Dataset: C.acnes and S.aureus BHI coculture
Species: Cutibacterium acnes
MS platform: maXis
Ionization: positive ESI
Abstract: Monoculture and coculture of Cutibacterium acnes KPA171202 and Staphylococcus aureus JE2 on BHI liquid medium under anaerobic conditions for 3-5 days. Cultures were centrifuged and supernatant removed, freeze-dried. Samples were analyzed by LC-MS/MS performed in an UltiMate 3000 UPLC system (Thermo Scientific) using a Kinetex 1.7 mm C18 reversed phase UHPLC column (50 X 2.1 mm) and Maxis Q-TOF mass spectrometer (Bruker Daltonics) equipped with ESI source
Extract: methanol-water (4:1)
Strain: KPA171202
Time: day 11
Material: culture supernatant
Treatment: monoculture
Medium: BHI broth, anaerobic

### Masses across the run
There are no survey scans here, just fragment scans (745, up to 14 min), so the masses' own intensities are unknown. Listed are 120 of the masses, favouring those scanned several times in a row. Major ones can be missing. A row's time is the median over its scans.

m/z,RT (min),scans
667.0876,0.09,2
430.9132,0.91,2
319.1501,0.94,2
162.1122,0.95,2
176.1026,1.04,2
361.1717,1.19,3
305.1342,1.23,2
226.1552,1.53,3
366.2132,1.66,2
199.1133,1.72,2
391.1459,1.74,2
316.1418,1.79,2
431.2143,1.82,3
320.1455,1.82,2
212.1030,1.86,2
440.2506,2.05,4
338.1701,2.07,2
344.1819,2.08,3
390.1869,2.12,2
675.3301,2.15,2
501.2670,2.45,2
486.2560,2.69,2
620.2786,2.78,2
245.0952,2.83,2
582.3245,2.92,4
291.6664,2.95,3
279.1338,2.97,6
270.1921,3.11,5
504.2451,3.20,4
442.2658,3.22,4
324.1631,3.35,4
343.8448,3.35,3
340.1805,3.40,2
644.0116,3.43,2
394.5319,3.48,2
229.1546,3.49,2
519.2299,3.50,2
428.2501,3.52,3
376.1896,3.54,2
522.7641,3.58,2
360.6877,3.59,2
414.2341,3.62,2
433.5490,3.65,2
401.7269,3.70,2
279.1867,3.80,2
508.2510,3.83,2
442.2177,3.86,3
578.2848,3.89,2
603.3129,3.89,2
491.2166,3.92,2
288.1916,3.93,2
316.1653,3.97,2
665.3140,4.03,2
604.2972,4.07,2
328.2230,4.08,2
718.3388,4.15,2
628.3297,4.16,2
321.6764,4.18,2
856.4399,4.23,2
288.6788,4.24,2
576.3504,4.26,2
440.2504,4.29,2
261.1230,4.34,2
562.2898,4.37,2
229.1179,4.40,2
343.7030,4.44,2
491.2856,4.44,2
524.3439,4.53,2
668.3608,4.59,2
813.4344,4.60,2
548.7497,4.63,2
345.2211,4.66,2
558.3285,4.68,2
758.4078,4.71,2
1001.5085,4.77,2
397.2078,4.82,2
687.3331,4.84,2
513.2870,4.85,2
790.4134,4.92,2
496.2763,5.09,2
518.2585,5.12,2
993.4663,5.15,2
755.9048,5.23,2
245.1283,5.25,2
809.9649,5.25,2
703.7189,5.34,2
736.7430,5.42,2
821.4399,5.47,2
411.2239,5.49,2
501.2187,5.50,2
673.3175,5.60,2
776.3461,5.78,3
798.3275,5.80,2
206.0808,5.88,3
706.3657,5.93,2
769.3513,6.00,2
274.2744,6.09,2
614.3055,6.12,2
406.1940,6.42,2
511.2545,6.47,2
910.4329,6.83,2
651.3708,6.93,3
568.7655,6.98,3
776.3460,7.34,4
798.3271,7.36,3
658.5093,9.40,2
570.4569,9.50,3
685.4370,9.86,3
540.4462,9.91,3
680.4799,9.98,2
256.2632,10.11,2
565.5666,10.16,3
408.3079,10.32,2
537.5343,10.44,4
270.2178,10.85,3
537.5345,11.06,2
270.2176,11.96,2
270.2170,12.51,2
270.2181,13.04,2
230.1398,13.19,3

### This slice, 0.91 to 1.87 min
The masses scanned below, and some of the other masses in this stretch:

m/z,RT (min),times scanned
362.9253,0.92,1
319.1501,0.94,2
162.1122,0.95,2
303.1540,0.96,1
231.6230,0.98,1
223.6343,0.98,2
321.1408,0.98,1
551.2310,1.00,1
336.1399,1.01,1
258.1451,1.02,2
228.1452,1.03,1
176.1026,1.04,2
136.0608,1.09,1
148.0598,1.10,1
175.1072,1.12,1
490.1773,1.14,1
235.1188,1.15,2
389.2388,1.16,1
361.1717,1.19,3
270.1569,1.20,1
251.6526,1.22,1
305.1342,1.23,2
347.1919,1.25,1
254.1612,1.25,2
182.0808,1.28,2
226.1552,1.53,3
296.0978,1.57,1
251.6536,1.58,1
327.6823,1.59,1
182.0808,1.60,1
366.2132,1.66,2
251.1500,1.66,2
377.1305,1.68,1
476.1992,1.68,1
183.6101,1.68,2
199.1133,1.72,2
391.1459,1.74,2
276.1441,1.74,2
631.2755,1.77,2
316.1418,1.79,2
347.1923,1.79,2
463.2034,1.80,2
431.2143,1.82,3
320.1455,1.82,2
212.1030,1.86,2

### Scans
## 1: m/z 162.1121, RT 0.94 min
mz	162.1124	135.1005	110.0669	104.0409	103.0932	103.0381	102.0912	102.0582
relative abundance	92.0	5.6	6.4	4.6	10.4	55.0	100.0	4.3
Assigned ions: 135.1005 C6H15O3+, 103.0381 C4H7O3+, 102.0912 C5H12NO+. Ion formula C7H16NO3+; adduct and structure open. Class: Organonitrogen compounds.

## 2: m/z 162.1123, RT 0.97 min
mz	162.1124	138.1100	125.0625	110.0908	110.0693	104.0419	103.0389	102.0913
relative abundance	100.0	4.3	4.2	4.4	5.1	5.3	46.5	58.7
Ion formula C7H16NO3+; adduct and structure open. Class: Organonitrogen compounds.

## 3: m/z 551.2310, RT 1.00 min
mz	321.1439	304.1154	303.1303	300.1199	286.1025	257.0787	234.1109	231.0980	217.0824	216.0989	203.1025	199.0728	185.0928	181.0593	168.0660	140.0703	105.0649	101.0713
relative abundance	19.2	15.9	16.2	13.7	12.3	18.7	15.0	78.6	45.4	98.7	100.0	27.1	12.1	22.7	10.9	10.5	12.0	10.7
Likely formula C20H34N6O12 ([M+H]+, ion C20H35N6O12+). Class: Carboxylic acids and derivatives.
Chance of each structure for C20H34N6O12 [M+H]+:
0.15 CC(O)C(N)C(=O)NC(CCC(=O)O)C(=O)NC(CO)C(=O)NC(CCC(N)=O)C(=O)NC(CO)C(=O)O (in silico)
0.85 not listed

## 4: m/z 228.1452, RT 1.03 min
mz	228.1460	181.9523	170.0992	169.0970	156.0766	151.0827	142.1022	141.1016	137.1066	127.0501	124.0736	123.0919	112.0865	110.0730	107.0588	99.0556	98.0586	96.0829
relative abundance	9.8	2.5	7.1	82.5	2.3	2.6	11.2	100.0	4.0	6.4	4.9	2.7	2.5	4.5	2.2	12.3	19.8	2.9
Likely formula C9H17N5O2 ([M+H]+, ion C9H18N5O2+). Class: Carboxylic acids and derivatives.
Chance of each structure for C9H17N5O2 [M+H]+:
0.15 CC1NC(=O)C(CCCNC(=N)N)NC1=O (in silico)
0.85 not listed

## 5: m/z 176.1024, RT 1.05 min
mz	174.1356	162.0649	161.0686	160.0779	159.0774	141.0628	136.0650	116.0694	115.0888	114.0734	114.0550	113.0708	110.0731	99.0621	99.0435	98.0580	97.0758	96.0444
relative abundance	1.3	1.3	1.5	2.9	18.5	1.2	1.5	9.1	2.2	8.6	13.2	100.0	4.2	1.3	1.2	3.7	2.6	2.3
Citrulline, C6H13N3O3, [M+H]+, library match (level 2). SMILES NC(CCCNC(=N)O)C(=O)O. Belongs to Organic acids and derivatives / Carboxylic acids and derivatives.

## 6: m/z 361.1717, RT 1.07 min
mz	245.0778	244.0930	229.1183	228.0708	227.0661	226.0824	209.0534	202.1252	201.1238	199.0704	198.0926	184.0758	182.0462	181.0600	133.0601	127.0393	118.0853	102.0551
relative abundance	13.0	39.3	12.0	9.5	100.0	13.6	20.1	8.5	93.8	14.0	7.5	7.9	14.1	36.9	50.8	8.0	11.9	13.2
Assigned product ions: 244.0930 C9H14N3O5+, 227.0661 C9H11N2O5+, 226.0824 C9H12N3O4+, 199.0704 C8H11N2O4+, 181.0600 C8H9N2O3+, 133.0601 C4H9N2O3+. Likely formula C14H24N4O7 ([M+H]+, ion C14H25N4O7+).

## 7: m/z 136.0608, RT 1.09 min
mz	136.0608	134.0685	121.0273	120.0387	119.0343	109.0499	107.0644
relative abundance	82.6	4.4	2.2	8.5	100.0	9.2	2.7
Ion formula C5H6N5+; adduct and structure open.

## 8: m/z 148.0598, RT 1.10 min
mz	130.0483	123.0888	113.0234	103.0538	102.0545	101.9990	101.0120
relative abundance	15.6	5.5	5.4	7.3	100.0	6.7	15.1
Ion formula C5H10NO4+; adduct and structure open. Possibly formed in the source.

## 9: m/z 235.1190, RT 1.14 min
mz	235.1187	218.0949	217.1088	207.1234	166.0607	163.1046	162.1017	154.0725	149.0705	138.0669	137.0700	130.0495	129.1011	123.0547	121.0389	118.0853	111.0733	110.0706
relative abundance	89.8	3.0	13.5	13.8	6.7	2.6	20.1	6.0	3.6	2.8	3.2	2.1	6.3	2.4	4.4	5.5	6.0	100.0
Ion formula C11H15N4O2+; adduct and structure open.

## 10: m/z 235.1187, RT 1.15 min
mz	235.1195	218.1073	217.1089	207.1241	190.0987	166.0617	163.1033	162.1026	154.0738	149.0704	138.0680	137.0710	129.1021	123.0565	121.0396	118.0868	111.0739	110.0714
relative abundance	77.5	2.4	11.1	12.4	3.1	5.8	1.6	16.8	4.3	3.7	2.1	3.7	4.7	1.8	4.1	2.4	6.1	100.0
Ion formula C11H15N4O2+; adduct and structure open. Class: Carboxylic acids and derivatives.

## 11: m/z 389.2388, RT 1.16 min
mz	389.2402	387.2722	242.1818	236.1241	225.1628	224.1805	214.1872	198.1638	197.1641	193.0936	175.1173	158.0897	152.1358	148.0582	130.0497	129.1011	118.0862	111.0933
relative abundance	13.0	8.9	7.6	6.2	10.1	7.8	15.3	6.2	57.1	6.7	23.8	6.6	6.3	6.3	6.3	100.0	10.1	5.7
Likely formula C17H32N4O6 ([M+H]+, ion C17H33N4O6+). Class: Polypeptides.
Chance of each structure for C17H32N4O6 [M+H]+:
0.08 Lys-Leu-Glu, CC(C)CC(NC(=O)C(N)CCCCN)C(=O)NC(CCC(=O)O)C(=O)O
0.06 Lys-Ile-Glu, CCC(C)C(NC(=O)C(N)CCCCN)C(=O)NC(CCC(=O)O)C(=O)O
0.86 not listed

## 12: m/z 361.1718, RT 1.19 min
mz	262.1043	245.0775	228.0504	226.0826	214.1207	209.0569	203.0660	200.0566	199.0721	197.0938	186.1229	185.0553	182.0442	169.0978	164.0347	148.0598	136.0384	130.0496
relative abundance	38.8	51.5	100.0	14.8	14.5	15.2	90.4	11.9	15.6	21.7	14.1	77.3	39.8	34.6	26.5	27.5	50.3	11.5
Likely formula C14H24N4O7 ([M+H]+, ion C14H25N4O7+).
Chance of each structure for C14H24N4O7 [M+H]+:
0.47 Val-Asn-Glu, CC(C)C(N)C(=O)NC(CC(N)=O)C(=O)NC(CCC(=O)O)C(=O)O
0.53 not listed

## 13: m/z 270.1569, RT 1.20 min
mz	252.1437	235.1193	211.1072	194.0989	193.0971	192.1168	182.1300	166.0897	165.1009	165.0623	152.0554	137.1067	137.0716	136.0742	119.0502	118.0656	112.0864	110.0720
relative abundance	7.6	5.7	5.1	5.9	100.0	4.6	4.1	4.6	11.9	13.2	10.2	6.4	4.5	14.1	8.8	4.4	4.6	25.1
Likely formula C11H19N5O3 ([M+H]+, ion C11H20N5O3+).

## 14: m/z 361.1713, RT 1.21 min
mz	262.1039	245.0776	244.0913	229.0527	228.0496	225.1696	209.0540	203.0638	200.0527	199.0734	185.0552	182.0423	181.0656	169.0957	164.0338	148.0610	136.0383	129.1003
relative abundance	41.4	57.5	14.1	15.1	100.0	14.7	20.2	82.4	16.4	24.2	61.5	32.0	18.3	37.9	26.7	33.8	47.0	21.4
Assigned product ions: 228.0496 C9H10NO6+, 225.1696 C11H21N4O+, 185.0552 C7H9N2O4+, 169.0957 C8H13N2O2+, 164.0338 C8H6NO3+, 136.0383 C7H6NO2+. Likely formula C14H24N4O7 ([M+H]+, ion C14H25N4O7+).
Chance of each structure for C14H24N4O7 [M+H]+:
0.47 Val-Asn-Glu, CC(C)C(N)C(=O)NC(CC(N)=O)C(=O)NC(CCC(=O)O)C(=O)O
0.53 not listed

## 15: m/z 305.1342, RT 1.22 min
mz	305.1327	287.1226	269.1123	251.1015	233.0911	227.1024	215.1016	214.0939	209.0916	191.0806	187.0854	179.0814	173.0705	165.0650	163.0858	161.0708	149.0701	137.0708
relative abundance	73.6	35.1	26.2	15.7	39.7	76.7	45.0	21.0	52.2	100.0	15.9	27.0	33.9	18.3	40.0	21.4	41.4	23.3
Formula C12H20N2O7, ion [M+H]+. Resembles Deoxyfructosazine (OCC(O)C(O)Cc1cnc(C(O)C(O)C(O)CO)cn1) but not peak for peak; possibly an isomer.

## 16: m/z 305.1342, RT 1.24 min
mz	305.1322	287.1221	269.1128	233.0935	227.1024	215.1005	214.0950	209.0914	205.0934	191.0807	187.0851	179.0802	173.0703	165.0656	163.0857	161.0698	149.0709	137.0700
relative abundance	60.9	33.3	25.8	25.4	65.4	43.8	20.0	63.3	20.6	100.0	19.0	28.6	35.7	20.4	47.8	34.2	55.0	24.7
Fragments: 227.1024 C10H15N2O4+, 191.0807 C10H11N2O2+. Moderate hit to Deoxyfructosazine, OCC(O)C(O)Cc1cnc(C(O)C(O)C(O)CO)cn1; C12H20N2O7 as [M+H]+. The formula is firmer than the structure. Compound class: Organoheterocyclic compounds / Diazines.

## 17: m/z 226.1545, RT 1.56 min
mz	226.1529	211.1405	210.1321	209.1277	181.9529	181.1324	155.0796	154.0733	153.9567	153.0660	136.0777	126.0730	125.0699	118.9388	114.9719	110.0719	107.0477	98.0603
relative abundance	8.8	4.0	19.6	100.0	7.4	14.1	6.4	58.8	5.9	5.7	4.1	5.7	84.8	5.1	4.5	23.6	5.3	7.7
Assigned ions: 209.1277 C11H17N2O2+, 181.1324 C10H17N2O+, 125.0699 C6H9N2O+. Likely formula C11H19N3O2 ([M+H]+, ion C11H20N3O2+).
Chance of each structure for C11H19N3O2 [M+H]+:
0.39 NCCCCC1NC(=O)C2CCCN2C1=O
0.61 not listed

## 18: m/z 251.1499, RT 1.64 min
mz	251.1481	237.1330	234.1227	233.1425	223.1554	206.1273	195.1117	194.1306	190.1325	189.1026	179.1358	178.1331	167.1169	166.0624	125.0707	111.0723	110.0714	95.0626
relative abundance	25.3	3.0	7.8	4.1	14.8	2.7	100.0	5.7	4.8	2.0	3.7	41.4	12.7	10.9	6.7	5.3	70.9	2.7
Ion formula C12H19N4O2+; adduct and structure open. Class: Carboxylic acids and derivatives.

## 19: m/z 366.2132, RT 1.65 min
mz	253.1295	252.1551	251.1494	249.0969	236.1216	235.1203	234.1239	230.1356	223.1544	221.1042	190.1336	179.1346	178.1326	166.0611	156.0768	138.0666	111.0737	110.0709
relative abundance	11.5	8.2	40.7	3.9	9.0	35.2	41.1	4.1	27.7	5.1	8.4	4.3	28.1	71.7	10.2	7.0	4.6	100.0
Likely formula C17H27N5O4 ([M+H]+, ion C17H28N5O4+).
Chance of each structure for C17H27N5O4 [M+H]+:
0.47 CC(C)CC(N)C(=O)NC(Cc1cnc[nH]1)C(=O)N1CCCC1C(=O)O
0.11 CCC(C)C(N)C(=O)NC(Cc1cnc[nH]1)C(=O)N1CCCC1C(=O)O
0.42 not listed

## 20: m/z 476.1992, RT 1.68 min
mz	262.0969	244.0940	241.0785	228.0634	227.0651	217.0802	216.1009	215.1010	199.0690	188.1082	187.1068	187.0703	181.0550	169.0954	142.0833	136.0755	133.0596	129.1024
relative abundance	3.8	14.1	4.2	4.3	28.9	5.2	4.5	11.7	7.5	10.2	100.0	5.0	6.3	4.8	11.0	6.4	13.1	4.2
Peaks explained: 227.0651 C9H11N2O5+, 187.1068 C8H15N2O3+, 133.0596 C4H9N2O3+. Ion formula C18H30N5O10+; adduct and structure open. Class: Polypeptides.

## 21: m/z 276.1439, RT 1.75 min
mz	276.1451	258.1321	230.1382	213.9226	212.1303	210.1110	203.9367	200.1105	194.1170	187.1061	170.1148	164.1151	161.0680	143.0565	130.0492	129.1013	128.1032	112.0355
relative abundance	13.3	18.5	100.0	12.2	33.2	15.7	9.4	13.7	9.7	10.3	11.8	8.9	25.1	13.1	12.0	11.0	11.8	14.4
Ion formula C12H22NO6+; adduct and structure open. Class: Carboxylic acids and derivatives.

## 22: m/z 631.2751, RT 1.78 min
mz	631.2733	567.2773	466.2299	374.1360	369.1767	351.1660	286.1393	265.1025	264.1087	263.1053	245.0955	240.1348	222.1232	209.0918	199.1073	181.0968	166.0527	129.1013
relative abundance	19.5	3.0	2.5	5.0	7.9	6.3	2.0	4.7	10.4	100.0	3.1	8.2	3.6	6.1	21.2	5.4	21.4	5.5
Fragment formulas: 369.1767 C16H25N4O6+, 351.1660 C16H23N4O5+, 199.1073 C9H15N2O3+, 166.0527 C5H12NO3S+. Likely formula C26H42N6O10S ([M+H]+, ion C26H43N6O10S+).
Chance of each structure for C26H42N6O10S [M+H]+:
0.23 CS(=O)CCC(NC(=O)C1CCCN1C(=O)C(CCC(=O)O)NC(=O)C(CCCCN)NC(=O)C1CCC(=O)N1)C(=O)O (in silico)
0.77 not listed

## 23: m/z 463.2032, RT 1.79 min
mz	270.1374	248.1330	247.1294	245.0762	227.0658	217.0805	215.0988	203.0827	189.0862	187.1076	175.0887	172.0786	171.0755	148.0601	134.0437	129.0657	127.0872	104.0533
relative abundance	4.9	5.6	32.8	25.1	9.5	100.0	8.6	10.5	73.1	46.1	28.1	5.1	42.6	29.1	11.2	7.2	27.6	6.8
Fragment formulas: 217.0805 C8H13N2O5+, 189.0862 C7H13N2O4+, 187.1076 C8H15N2O3+. Likely formula C18H30N4O10 ([M+H]+, ion C18H31N4O10+). Class: Polypeptides.
Chance of each structure for C18H30N4O10 [M+H]+:
0.10 CC(C)C(NC(=O)C(CC(=O)O)NC(=O)C(N)C(C)O)C(=O)NC(CCC(=O)O)C(=O)O (in silico)
0.90 not listed

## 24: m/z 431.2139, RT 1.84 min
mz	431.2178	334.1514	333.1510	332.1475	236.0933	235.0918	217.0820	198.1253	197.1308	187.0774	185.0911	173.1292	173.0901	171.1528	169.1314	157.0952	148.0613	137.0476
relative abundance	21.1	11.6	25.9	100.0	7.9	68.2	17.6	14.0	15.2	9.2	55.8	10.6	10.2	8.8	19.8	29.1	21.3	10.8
Likely formula C18H30N4O8 ([M+H]+, ion C18H31N4O8+). Class: Polypeptides.
Chance of each structure for C18H30N4O8 [M+H]+:
0.21 CC(C)C(N)C(=O)N1CCCC1C(=O)NC(CO)C(=O)NC(CCC(=O)O)C(=O)O (in silico)
0.79 not listed

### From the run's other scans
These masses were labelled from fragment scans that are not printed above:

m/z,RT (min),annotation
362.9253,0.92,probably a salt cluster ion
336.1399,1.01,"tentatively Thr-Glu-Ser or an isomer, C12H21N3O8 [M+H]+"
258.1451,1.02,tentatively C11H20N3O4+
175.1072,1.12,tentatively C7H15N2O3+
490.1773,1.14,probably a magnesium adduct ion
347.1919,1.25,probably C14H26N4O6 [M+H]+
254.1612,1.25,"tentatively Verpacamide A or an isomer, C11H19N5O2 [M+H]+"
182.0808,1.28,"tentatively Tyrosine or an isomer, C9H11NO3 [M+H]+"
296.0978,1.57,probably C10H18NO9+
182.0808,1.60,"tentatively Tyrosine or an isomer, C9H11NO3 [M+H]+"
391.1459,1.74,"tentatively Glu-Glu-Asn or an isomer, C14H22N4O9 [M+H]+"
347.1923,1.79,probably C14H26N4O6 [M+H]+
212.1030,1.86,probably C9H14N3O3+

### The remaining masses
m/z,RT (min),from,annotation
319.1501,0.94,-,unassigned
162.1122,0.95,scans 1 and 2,C7H16NO3+
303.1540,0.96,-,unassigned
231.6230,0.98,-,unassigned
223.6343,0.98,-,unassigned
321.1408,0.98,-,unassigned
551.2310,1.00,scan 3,probably C20H34N6O12 [M+H]+
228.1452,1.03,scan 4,probably C9H17N5O2 [M+H]+
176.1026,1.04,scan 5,"putatively Citrulline, C6H13N3O3 [M+H]+"
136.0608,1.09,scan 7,C5H6N5+
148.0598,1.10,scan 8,C5H10NO4+
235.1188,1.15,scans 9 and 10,C11H15N4O2+
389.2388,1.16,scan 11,probably C17H32N4O6 [M+H]+
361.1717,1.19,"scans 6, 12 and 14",probably C14H24N4O7 [M+H]+
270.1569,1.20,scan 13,probably C11H19N5O3 [M+H]+
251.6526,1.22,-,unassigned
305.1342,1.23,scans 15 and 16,"tentatively Deoxyfructosazine or an isomer, C12H20N2O7 [M+H]+"
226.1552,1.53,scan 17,probably C11H19N3O2 [M+H]+
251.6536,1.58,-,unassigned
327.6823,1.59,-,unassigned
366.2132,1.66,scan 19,probably C17H27N5O4 [M+H]+
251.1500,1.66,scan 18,C12H19N4O2+
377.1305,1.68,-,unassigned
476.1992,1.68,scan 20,C18H30N5O10+
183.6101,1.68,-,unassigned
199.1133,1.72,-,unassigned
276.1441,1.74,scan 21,C12H22NO6+
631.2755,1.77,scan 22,probably C26H42N6O10S [M+H]+
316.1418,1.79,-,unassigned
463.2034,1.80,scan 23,probably C18H30N4O10 [M+H]+
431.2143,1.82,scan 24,probably C18H30N4O8 [M+H]+
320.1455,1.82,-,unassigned